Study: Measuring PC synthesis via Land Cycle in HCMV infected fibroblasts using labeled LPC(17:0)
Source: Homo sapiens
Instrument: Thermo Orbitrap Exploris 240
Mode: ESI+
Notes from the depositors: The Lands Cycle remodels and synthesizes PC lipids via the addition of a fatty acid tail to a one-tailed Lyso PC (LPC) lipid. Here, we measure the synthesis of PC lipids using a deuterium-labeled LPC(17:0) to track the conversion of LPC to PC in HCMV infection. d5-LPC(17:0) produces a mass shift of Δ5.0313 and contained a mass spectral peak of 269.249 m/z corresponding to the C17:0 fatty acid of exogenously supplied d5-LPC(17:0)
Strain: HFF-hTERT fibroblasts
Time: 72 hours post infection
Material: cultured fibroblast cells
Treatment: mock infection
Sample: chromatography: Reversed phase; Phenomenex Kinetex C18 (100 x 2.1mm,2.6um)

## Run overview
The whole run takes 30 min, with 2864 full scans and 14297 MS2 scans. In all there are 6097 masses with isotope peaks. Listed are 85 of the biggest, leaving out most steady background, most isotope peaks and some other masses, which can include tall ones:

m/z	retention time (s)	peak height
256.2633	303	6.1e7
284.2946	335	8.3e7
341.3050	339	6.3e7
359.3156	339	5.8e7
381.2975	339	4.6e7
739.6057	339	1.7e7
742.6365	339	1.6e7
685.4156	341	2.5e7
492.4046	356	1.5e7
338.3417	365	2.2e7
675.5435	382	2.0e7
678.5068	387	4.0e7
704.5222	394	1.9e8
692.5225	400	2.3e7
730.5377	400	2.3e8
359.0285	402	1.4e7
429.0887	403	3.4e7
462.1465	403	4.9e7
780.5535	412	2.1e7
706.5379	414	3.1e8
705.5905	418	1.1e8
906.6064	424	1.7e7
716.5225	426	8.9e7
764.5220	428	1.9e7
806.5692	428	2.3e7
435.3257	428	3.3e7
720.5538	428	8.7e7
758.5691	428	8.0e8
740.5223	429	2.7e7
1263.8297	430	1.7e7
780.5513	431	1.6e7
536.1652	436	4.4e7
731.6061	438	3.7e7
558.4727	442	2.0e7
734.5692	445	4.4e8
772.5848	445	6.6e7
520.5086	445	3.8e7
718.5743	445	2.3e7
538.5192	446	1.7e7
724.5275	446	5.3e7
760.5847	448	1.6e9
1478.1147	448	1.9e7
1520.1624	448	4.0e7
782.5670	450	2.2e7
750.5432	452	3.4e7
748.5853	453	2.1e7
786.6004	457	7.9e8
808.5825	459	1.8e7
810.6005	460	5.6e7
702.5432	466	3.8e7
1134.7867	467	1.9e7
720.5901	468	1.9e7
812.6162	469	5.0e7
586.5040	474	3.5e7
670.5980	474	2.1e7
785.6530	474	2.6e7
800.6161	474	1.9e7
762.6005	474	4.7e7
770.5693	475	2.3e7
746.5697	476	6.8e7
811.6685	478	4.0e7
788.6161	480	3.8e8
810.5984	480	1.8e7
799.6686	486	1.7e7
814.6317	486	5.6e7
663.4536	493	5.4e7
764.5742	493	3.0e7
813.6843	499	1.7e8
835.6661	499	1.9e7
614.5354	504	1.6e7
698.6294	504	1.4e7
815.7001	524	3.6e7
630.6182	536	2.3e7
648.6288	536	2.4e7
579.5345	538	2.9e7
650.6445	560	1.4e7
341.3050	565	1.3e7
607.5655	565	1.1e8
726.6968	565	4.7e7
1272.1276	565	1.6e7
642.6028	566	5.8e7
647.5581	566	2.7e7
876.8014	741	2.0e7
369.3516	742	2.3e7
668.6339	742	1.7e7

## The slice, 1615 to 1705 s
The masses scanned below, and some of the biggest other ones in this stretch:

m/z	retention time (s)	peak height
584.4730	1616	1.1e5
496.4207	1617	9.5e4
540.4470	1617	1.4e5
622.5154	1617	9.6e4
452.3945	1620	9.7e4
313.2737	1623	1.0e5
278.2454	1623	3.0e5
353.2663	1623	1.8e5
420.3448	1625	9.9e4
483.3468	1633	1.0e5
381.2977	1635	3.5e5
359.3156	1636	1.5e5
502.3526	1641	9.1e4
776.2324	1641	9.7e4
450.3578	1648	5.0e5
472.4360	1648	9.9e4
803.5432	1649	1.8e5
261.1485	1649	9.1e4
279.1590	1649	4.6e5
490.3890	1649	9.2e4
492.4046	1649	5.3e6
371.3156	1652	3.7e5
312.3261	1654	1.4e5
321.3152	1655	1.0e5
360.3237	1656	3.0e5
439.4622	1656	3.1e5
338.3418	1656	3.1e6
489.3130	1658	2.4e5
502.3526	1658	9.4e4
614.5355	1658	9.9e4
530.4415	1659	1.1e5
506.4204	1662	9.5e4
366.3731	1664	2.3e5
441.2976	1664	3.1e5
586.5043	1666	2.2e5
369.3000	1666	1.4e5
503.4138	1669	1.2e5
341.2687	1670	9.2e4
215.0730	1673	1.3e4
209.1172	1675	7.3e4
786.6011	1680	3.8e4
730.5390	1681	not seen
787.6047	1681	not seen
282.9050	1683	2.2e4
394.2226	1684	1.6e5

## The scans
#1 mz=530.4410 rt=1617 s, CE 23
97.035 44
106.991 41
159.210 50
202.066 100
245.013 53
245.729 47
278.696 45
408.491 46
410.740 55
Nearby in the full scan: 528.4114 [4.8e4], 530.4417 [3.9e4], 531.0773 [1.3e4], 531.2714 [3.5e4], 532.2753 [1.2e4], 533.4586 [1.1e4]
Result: Best ion formula, uncertain: C30H60NO6+. This scan alone may not settle the call. Much of the strong signal is not assigned to this ion.

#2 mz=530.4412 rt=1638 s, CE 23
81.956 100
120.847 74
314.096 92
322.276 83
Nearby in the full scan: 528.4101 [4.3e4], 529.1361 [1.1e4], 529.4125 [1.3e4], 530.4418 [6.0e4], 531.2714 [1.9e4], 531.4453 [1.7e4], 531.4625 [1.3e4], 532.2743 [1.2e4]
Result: Best ion formula, uncertain: C30H60NO6+. This scan alone may not settle the call. Much of the strong signal is not assigned to this ion.

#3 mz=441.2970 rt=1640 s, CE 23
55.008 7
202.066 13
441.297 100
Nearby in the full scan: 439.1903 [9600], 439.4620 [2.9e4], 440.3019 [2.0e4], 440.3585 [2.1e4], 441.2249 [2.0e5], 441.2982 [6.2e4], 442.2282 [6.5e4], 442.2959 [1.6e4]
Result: Best ion formula, uncertain: C26H42NaO4+. This ion alone may not settle the call. The spectrum may be mixed.

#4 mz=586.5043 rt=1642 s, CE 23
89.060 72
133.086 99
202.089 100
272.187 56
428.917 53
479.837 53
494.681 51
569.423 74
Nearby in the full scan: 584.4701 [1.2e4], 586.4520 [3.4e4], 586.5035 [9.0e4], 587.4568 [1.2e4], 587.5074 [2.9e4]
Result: Ion formula C34H68NO6+; adduct and structure open. This scan alone may not settle the call. Much of the strong signal is not assigned to this ion.

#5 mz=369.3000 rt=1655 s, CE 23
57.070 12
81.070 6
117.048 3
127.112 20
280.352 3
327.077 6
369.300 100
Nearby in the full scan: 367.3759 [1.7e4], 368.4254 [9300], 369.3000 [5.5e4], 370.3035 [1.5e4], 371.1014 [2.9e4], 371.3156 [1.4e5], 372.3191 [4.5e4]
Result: Ion formula C22H41O4+; adduct and structure open. Estimated probability 1.00. Class: Fatty Acyls. May be an in-source fragment.
Fragment ions:
  57.070 = C4H9+
  81.070 = C6H9+
  127.112 = C8H15O+
  369.300 = precursor

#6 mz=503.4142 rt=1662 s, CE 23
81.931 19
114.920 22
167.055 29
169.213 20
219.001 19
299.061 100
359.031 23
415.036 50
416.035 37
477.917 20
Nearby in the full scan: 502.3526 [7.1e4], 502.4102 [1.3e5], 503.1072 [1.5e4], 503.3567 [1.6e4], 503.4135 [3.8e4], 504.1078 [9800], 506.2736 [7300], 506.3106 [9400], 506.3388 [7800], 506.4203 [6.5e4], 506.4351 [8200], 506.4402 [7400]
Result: Reads as siloxane background ion. Estimated probability 0.95. The spectrum may be mixed.

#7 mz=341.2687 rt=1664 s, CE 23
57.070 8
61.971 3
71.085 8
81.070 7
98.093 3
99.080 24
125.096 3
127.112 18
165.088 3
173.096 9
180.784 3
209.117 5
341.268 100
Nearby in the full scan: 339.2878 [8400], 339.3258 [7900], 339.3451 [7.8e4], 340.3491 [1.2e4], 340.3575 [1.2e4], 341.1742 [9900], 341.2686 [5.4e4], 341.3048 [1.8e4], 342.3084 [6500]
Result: Ion formula C20H37O4+; adduct and structure open. Estimated probability 0.98.
Fragment ions:
  57.070 = C4H9+
  71.085 = C5H11+
  81.070 = C6H9+
  99.080 = C6H11O+
  125.096 = C8H13O+
  127.112 = C8H15O+
  173.096 = C12H13O+
  341.268 = precursor

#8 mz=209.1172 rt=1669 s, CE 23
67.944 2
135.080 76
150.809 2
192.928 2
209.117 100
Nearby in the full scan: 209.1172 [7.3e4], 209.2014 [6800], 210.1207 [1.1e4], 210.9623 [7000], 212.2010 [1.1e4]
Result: Ion formula C12H17O3+; adduct and structure open. Estimated probability 0.98.
Fragment ions:
  135.080 = C9H11O+ (loss of C3H6O2)
  209.117 = precursor

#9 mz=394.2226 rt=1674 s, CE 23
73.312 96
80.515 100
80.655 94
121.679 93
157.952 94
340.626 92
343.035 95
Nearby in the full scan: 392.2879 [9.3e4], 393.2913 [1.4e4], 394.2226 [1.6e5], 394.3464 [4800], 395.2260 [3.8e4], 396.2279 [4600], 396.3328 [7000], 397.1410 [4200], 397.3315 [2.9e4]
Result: Best ion formula, uncertain: C21H32NO6+. This ion alone may not settle the call. Much of the strong signal is not assigned to this ion.

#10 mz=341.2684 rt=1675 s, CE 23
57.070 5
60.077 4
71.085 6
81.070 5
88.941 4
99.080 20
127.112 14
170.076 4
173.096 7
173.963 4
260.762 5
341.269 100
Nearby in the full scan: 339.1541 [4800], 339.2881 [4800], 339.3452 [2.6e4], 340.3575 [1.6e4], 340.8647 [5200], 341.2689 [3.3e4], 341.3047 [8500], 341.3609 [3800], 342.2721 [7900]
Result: Ion formula C20H37O4+; adduct and structure open. Estimated probability 0.98.
Fragment ions:
  57.070 = C4H9+
  71.085 = C5H11+
  81.070 = C6H9+
  99.080 = C6H11O+
  127.112 = C8H15O+
  173.096 = C12H13O+
  341.269 = precursor

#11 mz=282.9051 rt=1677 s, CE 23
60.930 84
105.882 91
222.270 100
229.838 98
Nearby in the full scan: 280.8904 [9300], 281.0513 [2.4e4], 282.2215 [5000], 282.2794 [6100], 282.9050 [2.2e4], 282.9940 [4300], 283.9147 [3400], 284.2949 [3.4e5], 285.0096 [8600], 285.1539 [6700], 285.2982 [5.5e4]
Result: Reads as inorganic or metal-containing ion. Estimated probability 0.65.

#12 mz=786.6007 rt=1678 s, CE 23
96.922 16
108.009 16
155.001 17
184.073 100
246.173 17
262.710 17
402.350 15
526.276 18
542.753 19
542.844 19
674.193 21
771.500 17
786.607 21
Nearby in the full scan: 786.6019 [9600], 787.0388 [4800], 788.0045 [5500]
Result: Level 3: PC 36:2 | C44H84NO8P | [M+H]+.
Fragment ions:
  184.073 = C5H15NO4P+
  786.607 = precursor

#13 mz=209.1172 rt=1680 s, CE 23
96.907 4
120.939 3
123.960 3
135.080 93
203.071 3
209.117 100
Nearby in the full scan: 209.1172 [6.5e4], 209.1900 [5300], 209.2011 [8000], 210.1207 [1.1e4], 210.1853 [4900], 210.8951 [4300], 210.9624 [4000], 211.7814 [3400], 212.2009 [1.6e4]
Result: Ion formula C12H17O3+; adduct and structure open. Estimated probability 0.98.
Fragment ions:
  135.080 = C9H11O+ (loss of C3H6O2)
  209.117 = precursor

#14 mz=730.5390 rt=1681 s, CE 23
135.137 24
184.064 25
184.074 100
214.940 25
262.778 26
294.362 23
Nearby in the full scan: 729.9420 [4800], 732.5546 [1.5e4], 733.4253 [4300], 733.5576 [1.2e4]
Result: [M+H]+ of PC 32:2, C40H76NO8P (rule-based lipid annotation).
Fragment ions:
  184.074 = C5H15NO4P+

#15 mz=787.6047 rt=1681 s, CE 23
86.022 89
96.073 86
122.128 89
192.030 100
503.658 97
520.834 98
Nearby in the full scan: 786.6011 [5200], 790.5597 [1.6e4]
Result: Best ion formula, uncertain: C44H85NO8P+. What was isolated is the M+1 isotope of that ion.

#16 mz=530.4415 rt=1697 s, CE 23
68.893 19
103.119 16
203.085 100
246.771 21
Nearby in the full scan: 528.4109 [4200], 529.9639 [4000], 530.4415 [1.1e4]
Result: Best ion formula, uncertain: C30H60NO6+.

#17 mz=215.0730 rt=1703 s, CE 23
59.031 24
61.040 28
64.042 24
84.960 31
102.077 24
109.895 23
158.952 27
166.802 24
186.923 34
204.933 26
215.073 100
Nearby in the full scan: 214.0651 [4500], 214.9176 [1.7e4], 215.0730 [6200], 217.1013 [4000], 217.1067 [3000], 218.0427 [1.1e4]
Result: Reads as inorganic or metal-containing ion. This scan alone may not settle the call. Estimated probability 0.78. The spectrum may be mixed.

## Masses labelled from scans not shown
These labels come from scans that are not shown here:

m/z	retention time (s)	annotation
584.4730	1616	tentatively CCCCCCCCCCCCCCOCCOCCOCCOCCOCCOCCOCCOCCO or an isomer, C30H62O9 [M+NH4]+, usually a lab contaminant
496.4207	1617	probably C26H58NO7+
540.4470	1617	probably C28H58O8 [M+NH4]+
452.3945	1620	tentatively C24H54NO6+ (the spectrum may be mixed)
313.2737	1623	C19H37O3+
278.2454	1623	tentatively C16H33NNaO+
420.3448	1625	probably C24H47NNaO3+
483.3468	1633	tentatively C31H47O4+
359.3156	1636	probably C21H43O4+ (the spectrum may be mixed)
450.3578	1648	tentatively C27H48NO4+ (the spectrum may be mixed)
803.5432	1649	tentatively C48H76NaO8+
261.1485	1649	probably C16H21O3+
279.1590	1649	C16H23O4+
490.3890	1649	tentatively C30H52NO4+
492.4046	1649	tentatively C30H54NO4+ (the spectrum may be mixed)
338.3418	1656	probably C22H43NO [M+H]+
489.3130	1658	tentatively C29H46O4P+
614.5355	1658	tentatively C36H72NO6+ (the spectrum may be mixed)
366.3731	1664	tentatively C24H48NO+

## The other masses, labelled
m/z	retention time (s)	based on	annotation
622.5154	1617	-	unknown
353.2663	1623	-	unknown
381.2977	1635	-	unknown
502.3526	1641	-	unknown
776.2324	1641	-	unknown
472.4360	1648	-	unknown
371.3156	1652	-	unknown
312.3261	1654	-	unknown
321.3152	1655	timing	probably [M+H-NH3]+ of the molecule that gives 338.3418 (C22H43NO)
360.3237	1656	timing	probably [M+Na]+ of the molecule that gives 338.3418 (C22H43NO)
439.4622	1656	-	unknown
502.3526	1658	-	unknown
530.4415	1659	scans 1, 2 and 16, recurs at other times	tentatively C30H60NO6+ (the spectrum may be mixed) (perhaps background, or a peak's tail)
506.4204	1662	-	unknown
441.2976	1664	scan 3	tentatively C26H42NaO4+ (the spectrum may be mixed)
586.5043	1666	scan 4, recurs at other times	probably C34H68NO6+ (the spectrum may be mixed) (perhaps background, or a peak's tail)
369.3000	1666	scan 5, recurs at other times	C22H41O4+ (perhaps background, or a peak's tail)
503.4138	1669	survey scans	probably an isotope peak of 502.4103
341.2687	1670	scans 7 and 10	C20H37O4+
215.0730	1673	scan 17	probably an inorganic or metal-containing ion
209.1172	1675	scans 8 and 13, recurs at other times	C12H17O3+ (perhaps background, or a peak's tail)
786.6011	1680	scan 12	PC 36:2, C44H84NO8P [M+H]+
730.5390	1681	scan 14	PC 32:2, C40H76NO8P [M+H]+ (not in the survey scan, so doubtful)
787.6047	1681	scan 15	perhaps an isotope peak of C44H85NO8P+ (not in the survey scan, so doubtful)
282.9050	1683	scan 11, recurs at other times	probably an inorganic or metal-containing ion (perhaps background, or a peak's tail)
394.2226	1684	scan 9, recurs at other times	tentatively C21H32NO6+ (the spectrum may be mixed) (perhaps background, or a peak's tail)

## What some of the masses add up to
- At 1656 s, 3 masses probably come from one molecule, C22H43NO: 338.3418 [M+H]+, 360.3237 [M+Na]+ and 321.3152 [M+H-NH3]+.